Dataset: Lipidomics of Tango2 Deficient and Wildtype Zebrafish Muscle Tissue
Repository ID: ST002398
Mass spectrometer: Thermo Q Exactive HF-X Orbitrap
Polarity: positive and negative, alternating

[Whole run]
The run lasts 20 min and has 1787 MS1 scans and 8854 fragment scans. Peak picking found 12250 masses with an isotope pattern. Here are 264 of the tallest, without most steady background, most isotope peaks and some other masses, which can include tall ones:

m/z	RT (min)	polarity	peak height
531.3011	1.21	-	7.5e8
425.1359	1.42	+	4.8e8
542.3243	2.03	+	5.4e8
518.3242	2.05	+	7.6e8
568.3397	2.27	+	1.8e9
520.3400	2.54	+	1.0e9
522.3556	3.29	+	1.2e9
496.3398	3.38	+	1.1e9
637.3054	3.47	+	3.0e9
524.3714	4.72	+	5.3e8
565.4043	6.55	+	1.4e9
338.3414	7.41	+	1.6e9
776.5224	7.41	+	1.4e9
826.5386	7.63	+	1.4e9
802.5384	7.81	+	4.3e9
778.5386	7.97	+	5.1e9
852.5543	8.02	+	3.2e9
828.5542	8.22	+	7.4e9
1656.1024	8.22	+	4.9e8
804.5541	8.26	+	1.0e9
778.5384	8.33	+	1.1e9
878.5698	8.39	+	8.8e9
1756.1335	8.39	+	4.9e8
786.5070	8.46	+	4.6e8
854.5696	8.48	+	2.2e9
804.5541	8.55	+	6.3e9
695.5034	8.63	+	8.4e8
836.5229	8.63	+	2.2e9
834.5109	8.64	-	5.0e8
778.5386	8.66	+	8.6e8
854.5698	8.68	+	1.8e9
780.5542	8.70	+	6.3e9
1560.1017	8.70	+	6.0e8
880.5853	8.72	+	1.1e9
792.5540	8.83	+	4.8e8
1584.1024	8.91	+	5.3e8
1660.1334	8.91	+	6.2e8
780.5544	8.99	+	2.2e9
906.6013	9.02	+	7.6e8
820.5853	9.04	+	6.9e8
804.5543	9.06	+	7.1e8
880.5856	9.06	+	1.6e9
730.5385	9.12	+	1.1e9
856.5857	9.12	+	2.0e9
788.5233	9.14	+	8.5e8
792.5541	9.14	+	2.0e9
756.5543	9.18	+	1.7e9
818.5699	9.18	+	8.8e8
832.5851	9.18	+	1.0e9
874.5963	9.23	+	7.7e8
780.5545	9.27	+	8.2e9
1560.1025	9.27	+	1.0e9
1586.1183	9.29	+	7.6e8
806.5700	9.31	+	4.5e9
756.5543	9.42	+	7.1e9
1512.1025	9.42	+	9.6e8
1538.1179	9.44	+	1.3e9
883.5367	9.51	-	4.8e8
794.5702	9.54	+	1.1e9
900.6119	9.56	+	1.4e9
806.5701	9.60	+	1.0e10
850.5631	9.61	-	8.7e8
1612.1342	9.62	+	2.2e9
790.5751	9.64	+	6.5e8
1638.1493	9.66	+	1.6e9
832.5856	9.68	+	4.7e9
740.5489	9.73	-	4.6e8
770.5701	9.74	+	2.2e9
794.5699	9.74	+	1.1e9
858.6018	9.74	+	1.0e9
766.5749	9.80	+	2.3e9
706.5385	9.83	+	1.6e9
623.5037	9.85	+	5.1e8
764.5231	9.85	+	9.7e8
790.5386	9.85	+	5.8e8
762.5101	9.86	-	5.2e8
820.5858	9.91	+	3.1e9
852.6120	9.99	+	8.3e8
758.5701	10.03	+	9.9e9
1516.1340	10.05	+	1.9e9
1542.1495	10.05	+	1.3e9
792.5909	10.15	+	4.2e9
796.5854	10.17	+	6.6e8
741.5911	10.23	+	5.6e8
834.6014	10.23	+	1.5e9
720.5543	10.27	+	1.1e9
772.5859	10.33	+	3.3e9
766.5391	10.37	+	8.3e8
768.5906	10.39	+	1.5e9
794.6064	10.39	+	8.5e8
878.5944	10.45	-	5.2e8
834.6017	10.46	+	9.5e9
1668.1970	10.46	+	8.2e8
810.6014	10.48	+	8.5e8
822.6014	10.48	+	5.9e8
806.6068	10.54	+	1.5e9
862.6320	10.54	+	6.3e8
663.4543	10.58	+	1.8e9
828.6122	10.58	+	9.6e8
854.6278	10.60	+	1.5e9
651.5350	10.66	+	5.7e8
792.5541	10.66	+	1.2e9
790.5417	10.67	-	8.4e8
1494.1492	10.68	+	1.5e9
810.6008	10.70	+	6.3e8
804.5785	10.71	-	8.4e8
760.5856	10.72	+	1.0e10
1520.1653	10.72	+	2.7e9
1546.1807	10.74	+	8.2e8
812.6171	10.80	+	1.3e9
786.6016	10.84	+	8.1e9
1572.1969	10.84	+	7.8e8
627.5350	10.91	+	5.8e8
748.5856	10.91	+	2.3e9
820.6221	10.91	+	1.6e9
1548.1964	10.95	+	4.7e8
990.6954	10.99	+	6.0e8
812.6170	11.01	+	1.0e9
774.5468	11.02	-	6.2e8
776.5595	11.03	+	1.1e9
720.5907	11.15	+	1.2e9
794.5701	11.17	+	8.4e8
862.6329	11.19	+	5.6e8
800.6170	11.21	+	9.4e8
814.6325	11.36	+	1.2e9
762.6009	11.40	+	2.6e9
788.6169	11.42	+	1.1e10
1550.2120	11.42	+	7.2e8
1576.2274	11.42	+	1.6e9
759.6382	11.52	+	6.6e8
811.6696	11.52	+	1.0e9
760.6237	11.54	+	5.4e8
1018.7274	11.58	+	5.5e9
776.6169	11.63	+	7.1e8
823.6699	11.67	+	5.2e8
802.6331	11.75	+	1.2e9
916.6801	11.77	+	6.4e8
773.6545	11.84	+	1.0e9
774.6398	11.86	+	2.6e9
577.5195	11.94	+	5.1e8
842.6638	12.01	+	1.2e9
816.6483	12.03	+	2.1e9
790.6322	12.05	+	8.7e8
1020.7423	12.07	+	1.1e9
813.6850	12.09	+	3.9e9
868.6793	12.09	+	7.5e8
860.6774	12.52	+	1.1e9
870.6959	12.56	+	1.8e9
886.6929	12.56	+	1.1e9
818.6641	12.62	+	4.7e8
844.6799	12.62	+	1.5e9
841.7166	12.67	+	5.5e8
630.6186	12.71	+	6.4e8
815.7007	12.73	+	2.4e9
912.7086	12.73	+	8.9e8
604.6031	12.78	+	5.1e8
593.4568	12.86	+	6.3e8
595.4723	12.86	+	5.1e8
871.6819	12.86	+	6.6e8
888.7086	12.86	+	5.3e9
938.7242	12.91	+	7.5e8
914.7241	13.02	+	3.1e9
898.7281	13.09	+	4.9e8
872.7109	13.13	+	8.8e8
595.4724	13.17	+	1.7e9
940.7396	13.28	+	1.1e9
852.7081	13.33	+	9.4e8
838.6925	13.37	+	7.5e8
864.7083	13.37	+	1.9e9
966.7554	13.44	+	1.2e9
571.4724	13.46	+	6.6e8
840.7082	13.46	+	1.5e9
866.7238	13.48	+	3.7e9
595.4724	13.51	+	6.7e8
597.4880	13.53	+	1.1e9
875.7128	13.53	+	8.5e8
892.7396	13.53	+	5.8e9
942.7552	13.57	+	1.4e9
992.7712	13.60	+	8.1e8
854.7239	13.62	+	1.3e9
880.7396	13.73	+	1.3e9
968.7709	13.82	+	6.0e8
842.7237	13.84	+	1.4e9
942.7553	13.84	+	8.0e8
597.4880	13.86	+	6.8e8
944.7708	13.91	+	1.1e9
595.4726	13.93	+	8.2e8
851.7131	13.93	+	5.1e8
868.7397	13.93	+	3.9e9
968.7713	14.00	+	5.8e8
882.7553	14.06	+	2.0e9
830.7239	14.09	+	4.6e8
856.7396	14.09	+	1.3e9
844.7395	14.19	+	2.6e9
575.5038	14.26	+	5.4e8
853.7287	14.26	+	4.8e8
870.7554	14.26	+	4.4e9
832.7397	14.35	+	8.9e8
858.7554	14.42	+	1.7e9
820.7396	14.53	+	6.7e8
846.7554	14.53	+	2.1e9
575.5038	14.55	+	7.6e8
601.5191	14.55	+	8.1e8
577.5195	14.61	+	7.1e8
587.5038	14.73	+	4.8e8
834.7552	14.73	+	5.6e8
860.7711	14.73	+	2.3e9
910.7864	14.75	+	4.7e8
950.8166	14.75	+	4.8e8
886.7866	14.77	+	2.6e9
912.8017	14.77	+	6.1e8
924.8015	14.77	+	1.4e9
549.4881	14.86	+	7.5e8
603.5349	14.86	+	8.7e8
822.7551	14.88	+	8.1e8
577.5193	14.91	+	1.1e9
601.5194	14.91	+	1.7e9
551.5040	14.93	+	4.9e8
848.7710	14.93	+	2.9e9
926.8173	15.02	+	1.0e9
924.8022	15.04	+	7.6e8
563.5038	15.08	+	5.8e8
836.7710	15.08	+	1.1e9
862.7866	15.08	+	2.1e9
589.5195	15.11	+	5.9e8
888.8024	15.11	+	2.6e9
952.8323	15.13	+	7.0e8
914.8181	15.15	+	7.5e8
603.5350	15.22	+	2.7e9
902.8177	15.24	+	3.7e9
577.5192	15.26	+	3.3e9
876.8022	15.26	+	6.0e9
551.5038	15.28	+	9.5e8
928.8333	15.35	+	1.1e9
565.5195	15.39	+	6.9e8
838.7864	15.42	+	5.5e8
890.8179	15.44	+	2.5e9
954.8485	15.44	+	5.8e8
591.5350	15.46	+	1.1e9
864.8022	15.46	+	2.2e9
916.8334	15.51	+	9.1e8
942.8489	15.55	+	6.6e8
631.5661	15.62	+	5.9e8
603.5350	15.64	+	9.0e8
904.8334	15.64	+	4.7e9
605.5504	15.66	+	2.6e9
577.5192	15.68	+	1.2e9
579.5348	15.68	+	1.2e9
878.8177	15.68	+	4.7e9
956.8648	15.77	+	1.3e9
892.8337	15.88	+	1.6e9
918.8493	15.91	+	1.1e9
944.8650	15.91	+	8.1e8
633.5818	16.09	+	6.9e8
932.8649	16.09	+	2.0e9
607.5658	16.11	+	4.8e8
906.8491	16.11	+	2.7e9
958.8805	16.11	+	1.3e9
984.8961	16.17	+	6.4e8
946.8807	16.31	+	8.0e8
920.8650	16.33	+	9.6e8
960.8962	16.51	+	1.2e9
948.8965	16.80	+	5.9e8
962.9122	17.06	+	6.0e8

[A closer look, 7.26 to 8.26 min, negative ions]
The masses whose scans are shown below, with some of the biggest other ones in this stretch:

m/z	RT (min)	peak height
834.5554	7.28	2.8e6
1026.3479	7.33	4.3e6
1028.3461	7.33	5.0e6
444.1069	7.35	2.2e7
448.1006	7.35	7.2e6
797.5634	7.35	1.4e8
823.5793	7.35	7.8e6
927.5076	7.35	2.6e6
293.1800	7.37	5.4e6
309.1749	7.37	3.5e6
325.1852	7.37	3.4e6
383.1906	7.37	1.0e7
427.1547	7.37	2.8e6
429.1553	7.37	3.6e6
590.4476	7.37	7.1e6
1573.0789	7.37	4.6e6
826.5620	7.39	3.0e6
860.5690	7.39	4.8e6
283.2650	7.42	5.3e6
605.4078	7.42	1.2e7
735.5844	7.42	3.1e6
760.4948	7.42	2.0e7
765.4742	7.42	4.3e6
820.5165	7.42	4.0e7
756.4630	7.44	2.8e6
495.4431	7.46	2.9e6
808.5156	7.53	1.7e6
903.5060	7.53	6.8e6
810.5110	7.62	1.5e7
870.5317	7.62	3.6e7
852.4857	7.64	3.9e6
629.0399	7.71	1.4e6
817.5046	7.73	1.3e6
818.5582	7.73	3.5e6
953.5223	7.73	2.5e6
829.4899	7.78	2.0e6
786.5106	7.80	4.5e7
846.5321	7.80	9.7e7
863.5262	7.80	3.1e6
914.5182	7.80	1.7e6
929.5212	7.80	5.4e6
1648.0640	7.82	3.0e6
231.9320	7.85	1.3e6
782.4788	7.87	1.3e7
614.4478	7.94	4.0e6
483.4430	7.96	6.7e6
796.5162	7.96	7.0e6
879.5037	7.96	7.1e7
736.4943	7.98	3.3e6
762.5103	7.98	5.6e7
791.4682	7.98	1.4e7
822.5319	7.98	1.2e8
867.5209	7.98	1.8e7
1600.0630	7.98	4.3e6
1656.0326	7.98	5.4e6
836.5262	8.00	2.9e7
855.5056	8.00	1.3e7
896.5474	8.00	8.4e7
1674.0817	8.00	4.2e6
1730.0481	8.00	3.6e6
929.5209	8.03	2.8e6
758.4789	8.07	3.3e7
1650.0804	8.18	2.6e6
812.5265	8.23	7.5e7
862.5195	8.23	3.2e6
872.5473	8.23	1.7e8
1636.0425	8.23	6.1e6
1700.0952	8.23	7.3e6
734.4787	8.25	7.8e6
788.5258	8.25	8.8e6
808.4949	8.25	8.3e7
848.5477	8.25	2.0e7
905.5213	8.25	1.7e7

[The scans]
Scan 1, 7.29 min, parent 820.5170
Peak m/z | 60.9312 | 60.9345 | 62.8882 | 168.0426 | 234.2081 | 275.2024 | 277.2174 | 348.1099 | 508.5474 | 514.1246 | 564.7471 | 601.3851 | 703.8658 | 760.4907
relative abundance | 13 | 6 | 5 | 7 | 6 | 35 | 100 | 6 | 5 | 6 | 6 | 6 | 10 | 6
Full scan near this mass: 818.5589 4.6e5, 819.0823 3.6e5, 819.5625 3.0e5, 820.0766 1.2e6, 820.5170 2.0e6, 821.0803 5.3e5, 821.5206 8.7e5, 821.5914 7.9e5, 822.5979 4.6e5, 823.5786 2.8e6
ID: phosphatidylcholine; PC 18:3_18:4; C44H74NO8P; [M+HCOO]-.
Assigned peaks:
348.1099: C17H18NO7-
275.2024: C18H27O2-
234.2081: C12H28NO3-

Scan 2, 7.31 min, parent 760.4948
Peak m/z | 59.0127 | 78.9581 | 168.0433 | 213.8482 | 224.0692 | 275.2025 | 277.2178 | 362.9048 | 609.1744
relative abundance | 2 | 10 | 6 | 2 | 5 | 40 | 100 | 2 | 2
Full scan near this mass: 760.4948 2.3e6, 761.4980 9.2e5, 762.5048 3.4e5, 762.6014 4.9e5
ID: Likely formula C43H72NO8P ([M-H]-, ion C43H71NO8P-).
Assigned peaks:
277.2178: C18H29O2-
275.2025: C18H27O2-
168.0433: C4H11NO4P-

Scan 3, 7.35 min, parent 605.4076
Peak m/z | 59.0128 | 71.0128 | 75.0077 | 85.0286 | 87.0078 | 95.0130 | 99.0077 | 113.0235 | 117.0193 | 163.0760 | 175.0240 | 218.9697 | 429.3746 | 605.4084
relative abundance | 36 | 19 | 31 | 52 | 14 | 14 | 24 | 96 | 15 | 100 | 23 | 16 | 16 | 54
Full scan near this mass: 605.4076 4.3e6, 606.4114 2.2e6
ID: Composition C35H57O8-; not identified further. This scan alone may not settle the call.

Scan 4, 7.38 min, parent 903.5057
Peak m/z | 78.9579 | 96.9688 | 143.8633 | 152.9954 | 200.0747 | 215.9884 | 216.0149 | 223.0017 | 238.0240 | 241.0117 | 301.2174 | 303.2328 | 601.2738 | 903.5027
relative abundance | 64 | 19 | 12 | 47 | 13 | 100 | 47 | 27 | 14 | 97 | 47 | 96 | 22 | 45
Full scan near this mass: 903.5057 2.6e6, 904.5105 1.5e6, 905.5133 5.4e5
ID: [M-H]- of PI 20:4_20:5, C49H77O13P (rule-based lipid annotation).
Assigned peaks:
903.5027: precursor
223.0017: C6H8O7P-

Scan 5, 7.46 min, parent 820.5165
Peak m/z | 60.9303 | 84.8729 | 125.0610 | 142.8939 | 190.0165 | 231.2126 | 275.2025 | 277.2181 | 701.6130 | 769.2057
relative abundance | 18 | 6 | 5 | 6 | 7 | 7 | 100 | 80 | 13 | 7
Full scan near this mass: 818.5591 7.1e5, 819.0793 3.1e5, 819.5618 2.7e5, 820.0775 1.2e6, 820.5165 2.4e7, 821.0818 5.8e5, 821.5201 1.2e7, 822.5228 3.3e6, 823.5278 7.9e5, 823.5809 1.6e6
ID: Likely formula C44H74NO8P ([M+HCOO]-, ion C45H75NO10P-).
Assigned peaks:
277.2181: C18H29O2-
275.2025: C18H27O2-
231.2126: C17H27-
125.0610: C7H9O2-

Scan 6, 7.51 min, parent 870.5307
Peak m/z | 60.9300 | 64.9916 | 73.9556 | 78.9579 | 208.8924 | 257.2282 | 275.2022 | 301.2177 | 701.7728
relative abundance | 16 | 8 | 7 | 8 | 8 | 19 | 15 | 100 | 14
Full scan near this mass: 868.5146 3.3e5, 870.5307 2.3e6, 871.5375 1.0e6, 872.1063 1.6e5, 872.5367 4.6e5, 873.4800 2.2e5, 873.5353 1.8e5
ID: Likely the lipid PC 40:10 (C48H76NO8P, [M+HCOO]-).
Assigned peaks:
301.2177: C20H29O2-
275.2022: C18H27O2-
257.2282: C19H29-

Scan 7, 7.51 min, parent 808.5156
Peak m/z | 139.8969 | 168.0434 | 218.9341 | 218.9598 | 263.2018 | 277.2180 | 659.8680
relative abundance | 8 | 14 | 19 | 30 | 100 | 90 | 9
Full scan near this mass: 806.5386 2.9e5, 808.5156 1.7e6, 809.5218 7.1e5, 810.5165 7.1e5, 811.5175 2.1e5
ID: Ion formula probably C44H75NO10P-. This scan alone may not settle the call.

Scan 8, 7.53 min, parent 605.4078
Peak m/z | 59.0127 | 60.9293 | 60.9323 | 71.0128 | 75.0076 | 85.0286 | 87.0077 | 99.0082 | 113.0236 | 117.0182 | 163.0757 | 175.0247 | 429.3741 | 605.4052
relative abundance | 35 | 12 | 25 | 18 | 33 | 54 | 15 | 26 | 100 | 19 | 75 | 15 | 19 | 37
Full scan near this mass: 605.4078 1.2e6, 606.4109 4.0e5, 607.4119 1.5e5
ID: Composition C35H57O8-; not identified further. This scan alone may not settle the call.

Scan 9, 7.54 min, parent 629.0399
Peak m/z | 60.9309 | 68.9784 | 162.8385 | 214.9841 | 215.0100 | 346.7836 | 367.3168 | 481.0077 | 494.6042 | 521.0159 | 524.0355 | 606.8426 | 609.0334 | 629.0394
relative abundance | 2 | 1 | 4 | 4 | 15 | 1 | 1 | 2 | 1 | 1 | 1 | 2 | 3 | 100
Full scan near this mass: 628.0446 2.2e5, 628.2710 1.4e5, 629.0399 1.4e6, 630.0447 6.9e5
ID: Likely inorganic or metal-containing ion. This scan alone may not settle the call.

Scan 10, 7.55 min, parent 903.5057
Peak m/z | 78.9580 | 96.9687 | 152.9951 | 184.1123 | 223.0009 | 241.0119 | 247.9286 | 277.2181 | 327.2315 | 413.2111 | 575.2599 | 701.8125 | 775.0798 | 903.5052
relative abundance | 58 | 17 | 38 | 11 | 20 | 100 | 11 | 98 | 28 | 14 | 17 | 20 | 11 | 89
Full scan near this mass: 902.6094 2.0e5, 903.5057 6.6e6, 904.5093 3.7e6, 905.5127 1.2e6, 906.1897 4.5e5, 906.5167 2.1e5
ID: Ion formula probably C49H76O13P-.

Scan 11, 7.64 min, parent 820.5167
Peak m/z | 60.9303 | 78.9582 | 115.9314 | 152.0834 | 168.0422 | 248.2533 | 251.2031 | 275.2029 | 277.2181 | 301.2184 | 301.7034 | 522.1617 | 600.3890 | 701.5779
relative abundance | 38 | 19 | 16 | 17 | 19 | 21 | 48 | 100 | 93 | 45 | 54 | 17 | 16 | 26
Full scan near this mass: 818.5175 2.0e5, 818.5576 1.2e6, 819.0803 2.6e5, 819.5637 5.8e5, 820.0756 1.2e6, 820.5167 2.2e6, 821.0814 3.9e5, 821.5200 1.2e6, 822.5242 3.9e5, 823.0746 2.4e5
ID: Likely formula C44H74NO8P ([M+HCOO]-, ion C45H75NO10P-). This scan alone may not settle the call.
Assigned peaks:
600.3890: C28H59NO10P-
301.2184: C20H29O2-
277.2181: C18H29O2-
275.2029: C18H27O2-
251.2031: C16H27O2-

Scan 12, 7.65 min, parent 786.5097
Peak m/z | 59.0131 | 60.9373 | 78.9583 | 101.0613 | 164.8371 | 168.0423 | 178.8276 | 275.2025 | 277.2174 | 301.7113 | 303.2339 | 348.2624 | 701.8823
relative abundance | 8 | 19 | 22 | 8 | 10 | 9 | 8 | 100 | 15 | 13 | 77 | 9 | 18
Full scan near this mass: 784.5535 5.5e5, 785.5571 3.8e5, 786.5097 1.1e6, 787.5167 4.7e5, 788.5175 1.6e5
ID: Likely formula C45H74NO8P ([M-H]-, ion C45H73NO8P-).
Assigned peaks:
303.2339: C20H31O2-
275.2025: C18H27O2-
101.0613: C5H9O2-
59.0131: C2H3O2-

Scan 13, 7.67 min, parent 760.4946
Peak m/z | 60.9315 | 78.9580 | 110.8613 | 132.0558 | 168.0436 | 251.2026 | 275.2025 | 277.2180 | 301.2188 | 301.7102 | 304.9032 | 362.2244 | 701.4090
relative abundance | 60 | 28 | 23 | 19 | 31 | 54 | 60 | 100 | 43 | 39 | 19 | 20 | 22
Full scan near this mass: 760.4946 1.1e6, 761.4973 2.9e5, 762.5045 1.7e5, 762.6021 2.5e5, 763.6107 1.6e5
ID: Likely formula C43H72NO8P ([M-H]-, ion C43H71NO8P-). This scan alone may not settle the call.
Assigned peaks:
301.2188: C20H29O2-
277.2180: C18H29O2-
275.2025: C18H27O2-
251.2026: C16H27O2-
168.0436: C4H11NO4P-
Structure candidates for C43H72NO8P [M-H]-, most likely first:
0.28 CCC=CCC=CCC=CCC=CCCCCC(=O)OC(COC(=O)CCCCCCCC=CCC=CCC=CCC)COP(=O)(O)OCCN(C)C
0.72 something else

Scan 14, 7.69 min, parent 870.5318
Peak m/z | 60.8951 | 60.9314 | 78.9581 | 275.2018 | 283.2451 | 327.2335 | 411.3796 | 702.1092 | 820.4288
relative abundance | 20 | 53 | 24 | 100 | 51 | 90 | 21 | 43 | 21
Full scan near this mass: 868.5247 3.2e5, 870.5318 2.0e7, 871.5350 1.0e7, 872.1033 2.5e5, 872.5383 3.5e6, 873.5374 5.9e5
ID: Ion formula probably C49H77NO10P-. This scan alone may not settle the call.

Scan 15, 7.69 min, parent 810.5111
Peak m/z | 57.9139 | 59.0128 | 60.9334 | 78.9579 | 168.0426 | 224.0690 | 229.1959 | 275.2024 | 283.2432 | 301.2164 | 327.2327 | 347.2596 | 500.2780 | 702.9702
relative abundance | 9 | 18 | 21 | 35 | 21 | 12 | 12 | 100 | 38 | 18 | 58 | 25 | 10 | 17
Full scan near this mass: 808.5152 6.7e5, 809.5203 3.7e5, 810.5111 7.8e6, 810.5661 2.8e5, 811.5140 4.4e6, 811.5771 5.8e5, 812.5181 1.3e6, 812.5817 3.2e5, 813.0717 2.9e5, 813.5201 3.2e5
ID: Ion formula probably C47H73NO8P-. Another ion of the same compound would help confirm this.
Assigned peaks:
347.2596: C22H35O3-
327.2327: C15H36O5P-
275.2024: C18H27O2-
168.0426: C8H8O4-•

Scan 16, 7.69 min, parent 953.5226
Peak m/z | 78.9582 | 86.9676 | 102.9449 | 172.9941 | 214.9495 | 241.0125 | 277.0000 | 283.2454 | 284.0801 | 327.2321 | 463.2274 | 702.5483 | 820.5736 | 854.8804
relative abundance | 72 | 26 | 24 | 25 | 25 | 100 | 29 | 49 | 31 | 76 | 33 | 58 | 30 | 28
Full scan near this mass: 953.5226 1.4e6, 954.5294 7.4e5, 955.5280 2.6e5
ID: Ion formula probably C53H78O13P-. This scan alone may not settle the call.

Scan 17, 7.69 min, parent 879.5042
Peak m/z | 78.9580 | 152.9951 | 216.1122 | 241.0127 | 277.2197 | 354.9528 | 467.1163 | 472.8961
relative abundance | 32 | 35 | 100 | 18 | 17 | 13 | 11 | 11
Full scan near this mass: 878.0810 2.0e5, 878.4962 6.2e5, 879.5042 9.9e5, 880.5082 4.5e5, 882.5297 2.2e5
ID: Likely formula C45H73O11P ([M+CH3COO]-, ion C47H76O13P-).

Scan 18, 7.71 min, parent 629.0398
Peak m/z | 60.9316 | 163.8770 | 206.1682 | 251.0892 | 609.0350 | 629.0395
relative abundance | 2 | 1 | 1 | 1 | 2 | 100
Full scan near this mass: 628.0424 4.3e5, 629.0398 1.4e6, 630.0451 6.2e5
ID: Likely inorganic or metal-containing ion. This scan alone may not settle the call.

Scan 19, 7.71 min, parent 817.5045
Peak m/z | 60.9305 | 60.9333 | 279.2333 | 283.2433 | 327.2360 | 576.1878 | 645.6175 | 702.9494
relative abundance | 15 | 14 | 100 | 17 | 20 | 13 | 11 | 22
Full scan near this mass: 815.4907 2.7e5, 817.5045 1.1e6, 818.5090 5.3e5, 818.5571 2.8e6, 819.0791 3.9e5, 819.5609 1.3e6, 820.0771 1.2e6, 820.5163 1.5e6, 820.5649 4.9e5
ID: Composition C46H74O10P-; not identified further. This scan alone may not settle the call.

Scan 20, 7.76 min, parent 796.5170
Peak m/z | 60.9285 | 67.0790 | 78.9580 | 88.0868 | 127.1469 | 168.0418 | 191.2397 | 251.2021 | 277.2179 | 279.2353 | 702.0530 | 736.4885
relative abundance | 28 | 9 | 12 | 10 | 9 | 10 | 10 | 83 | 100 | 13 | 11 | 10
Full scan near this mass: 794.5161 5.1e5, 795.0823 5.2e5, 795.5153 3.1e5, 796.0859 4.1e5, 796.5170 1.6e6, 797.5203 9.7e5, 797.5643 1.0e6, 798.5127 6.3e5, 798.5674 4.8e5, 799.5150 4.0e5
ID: Ion formula probably C43H75NO10P-. This scan alone may not settle the call.
Assigned peaks:
279.2353: C18H31O2-
277.2179: C18H29O2-
251.2021: C16H27O2-

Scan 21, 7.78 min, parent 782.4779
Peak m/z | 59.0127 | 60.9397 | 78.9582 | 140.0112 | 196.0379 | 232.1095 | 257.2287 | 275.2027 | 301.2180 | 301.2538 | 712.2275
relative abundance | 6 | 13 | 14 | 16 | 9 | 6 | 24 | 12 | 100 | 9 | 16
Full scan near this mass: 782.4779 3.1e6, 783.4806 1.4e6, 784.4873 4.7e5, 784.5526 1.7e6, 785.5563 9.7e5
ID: Fragments are those of a phosphatidylethanolamine. Mass fits PE 20:5_20:5, C45H70NO8P, as [M-H]-.
Assigned peaks:
301.2180: C20H29O2-
275.2027: C18H27O2-
257.2287: C19H29-
140.0112: C6H4O4-•

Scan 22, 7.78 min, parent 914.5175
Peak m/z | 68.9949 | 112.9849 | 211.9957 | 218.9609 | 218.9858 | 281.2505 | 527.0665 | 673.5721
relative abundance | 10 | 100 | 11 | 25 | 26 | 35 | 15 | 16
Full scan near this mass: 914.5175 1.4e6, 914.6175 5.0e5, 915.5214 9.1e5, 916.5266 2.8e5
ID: Ion formula probably C48H78NNaO12P-. Another ion of the same compound would help confirm this.

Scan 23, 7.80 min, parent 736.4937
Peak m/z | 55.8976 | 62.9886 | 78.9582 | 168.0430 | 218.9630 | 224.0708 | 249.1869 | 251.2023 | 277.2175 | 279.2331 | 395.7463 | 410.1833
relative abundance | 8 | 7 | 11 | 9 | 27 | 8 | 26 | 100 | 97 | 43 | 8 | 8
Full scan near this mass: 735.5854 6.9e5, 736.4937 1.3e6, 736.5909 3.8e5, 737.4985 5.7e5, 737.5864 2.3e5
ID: Likely formula C41H72NO8P ([M-H]-, ion C41H71NO8P-).
Assigned peaks:
277.2175: C18H29O2-
251.2023: C16H27O2-
249.1869: C16H25O2-
224.0708: C7H15NO5P-
168.0430: C4H11NO4P-

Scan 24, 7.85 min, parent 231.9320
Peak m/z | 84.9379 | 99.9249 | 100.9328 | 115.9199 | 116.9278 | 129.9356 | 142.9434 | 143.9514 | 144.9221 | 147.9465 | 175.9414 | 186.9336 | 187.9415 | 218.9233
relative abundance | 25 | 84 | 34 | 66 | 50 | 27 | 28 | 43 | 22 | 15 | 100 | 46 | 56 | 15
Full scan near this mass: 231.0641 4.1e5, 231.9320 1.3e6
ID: Likely inorganic or metal-containing ion.

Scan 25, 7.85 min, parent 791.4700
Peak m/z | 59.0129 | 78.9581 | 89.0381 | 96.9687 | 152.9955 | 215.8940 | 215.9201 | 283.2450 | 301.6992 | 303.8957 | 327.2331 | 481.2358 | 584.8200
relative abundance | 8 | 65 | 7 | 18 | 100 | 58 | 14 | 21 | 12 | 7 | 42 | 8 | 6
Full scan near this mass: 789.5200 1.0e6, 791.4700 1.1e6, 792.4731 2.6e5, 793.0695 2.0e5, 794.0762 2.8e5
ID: phosphatidic acid; PA 22:6_22:6; C47H69O8P; [M-H]-.
Assigned peaks:
327.2331: C15H36O5P-
283.2450: C21H31-

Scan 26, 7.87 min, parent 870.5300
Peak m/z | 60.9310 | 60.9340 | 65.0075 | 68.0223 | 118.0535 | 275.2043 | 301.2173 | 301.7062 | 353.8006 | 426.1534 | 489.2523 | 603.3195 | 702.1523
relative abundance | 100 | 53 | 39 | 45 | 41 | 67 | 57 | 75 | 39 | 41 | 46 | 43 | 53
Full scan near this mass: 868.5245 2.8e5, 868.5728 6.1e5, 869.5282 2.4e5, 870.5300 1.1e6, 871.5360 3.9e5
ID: Ion formula probably C49H77NO10P-. Much of the strong signal is not assigned to this ion.

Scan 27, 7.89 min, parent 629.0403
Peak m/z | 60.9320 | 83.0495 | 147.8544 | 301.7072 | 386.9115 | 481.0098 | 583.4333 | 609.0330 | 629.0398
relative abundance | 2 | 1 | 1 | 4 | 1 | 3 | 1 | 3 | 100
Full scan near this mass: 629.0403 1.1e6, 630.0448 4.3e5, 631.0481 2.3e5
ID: Likely inorganic or metal-containing ion. This scan alone may not settle the call.

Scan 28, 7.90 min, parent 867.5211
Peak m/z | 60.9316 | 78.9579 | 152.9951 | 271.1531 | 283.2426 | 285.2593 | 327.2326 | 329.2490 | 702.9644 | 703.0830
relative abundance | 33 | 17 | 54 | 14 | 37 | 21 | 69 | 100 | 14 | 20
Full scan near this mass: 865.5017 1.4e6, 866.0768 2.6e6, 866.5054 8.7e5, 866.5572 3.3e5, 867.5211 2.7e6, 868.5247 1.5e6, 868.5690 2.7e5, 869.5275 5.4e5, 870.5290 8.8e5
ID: Lipid: PG 22:5_22:6 (C50H77O10P, [M-H]-).
Assigned peaks:
329.2490: C22H33O2-
327.2326: C15H36O5P-
285.2593: C21H33-

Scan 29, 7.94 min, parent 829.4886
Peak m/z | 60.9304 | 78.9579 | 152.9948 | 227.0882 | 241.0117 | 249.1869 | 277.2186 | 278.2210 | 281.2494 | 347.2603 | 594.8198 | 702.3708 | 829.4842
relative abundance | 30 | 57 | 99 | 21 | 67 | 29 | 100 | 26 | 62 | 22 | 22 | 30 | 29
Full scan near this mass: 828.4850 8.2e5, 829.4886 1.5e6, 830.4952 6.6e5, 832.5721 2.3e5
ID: [M-H]- of PI 16:3_18:1, C43H75O13P (rule-based lipid annotation).
Assigned peaks:
829.4842: precursor
347.2603: C22H35O3-
281.2494: C18H33O2-
277.2186: C18H29O2-
249.1869: C16H25O2-
227.0882: C18H11-

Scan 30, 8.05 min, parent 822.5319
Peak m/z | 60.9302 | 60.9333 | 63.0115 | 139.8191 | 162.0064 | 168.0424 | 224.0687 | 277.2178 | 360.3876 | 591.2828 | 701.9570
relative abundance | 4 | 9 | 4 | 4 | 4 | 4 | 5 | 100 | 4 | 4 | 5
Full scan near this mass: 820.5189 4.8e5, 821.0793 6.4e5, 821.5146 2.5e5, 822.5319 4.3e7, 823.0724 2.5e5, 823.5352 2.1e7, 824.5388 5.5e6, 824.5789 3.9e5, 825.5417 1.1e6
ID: Likely the lipid PC 36:6 (C44H76NO8P, [M+HCOO]-). This scan alone may not settle the call.
Assigned peaks:
277.2178: C18H29O2-

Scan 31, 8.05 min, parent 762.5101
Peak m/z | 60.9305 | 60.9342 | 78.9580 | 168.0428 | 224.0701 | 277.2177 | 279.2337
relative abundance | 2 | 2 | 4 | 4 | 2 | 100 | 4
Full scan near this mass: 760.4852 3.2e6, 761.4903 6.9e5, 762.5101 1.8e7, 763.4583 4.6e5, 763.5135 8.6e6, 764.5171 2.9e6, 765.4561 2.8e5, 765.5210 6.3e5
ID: Likely formula C43H74NO8P ([M-H]-, ion C43H73NO8P-). Likely class: Glycerophospholipids.
Assigned peaks:
277.2177: C18H29O2-
Structure candidates for C43H74NO8P [M-H]-, most likely first:
0.11 CCC=CCC=CCC=CCCCCCCCC(=O)OCC(COP(=O)(O)OCCN(C)C)OC(=O)CCCCC=CCC=CCC=CCCCCC
0.89 something else

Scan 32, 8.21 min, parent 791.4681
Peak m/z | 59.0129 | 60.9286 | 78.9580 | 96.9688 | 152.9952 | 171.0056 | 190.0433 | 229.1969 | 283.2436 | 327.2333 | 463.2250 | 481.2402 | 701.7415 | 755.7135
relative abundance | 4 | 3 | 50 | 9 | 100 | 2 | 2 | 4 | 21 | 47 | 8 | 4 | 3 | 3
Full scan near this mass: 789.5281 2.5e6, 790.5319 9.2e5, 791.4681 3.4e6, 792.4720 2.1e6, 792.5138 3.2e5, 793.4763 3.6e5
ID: Level 3: PA 22:6_22:6 | C47H69O8P | [M-H]-. Chain lengths come from the fragments; sn-positions and double-bond positions are open.
Assigned peaks:
481.2402: C32H33O4-
283.2436: C21H31-

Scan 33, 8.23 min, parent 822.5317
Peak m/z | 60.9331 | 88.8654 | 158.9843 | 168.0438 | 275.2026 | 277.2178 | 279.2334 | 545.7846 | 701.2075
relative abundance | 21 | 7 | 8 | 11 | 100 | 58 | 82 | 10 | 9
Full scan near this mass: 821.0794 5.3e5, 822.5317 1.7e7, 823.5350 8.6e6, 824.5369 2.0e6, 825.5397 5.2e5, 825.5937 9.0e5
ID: Likely formula C44H76NO8P ([M+HCOO]-, ion C45H77NO10P-).
Assigned peaks:
279.2334: C18H31O2-
277.2178: C18H29O2-
275.2026: C18H27O2-
168.0438: C4H11NO4P-

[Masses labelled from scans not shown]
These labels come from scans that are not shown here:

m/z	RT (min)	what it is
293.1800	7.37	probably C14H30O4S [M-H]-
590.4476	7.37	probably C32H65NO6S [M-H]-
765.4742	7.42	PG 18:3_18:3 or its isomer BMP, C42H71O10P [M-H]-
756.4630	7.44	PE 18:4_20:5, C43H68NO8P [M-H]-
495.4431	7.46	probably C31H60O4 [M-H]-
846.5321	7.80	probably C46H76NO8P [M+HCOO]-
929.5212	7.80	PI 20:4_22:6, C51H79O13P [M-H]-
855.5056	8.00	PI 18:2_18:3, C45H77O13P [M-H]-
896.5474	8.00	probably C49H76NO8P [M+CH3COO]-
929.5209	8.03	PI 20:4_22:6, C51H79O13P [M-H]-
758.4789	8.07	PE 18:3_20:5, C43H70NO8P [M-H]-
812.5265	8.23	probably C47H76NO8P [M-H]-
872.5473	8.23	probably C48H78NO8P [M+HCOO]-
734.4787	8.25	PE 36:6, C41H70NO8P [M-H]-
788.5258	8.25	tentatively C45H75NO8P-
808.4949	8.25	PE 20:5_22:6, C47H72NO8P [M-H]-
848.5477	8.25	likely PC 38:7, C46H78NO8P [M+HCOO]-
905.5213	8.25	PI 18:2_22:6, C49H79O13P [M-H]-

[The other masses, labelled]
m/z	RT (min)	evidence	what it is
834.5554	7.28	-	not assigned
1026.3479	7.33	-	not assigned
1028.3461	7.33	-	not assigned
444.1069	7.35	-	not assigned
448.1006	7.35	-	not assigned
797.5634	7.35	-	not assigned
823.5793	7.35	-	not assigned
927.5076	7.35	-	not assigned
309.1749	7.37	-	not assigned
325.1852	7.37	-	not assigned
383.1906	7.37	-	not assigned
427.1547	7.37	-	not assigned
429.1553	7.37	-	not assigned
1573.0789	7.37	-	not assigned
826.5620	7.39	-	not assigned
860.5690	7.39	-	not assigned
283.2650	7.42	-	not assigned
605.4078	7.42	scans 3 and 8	probably C35H57O8-
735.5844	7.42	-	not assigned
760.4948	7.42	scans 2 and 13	probably C43H72NO8P [M-H]-
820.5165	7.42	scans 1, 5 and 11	PC 18:3_18:4, C44H74NO8P [M+HCOO]-
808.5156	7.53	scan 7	tentatively C44H75NO10P-
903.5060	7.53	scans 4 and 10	PI 20:4_20:5, C49H77O13P [M-H]-
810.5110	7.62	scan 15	tentatively C47H73NO8P-
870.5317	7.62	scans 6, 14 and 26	likely PC 40:10, C48H76NO8P [M+HCOO]-
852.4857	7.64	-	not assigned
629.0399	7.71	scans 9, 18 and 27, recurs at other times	probably an inorganic or metal-containing ion (perhaps background, or a peak's tail)
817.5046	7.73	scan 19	probably C46H74O10P-
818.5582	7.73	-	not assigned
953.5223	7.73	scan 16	tentatively C53H78O13P-
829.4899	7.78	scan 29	PI 16:3_18:1, C43H75O13P [M-H]-
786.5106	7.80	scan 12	probably C45H74NO8P [M-H]-
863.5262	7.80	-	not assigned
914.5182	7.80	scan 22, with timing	probably [M+HCOO+HCOONa]- of the molecule that gives 846.5321 (C46H76NO8P)
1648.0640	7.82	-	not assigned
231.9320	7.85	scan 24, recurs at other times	probably an inorganic or metal-containing ion (perhaps background, or a peak's tail)
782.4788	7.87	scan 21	PE 20:5_20:5, C45H70NO8P [M-H]-
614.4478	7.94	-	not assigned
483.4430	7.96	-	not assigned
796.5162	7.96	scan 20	tentatively C43H75NO10P-
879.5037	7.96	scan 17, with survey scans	probably an isotope peak of 878.5004, and not the ion that its scan alone suggests
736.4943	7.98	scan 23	probably C41H72NO8P [M-H]-
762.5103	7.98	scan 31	probably C43H74NO8P [M-H]-
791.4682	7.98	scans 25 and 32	PA 22:6_22:6, C47H69O8P [M-H]-
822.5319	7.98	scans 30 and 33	likely PC 36:6, C44H76NO8P [M+HCOO]-
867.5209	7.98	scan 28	PG 22:5_22:6 or its isomer BMP, C50H77O10P [M-H]-
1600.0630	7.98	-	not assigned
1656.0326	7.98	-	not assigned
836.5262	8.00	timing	probably [M-H]- of the molecule that gives 896.5474 (C49H76NO8P)
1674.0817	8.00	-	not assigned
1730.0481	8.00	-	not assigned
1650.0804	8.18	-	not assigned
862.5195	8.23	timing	probably [M+Cl]- of the molecule that gives 872.5473 (C48H78NO8P)
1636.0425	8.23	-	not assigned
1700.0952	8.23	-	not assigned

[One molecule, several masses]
- At 7.80 min, 2 masses probably come from one molecule, C46H76NO8P: 846.5321 [M+HCOO]- and 914.5182 [M+HCOO+HCOONa]-.
- At 8.00 min, 2 masses probably come from one molecule, C49H76NO8P: 896.5474 [M+CH3COO]- and 836.5262 [M-H]-.
- At 8.23 min, 2 masses probably come from one molecule, C48H78NO8P: 872.5473 [M+HCOO]- and 862.5195 [M+Cl]-.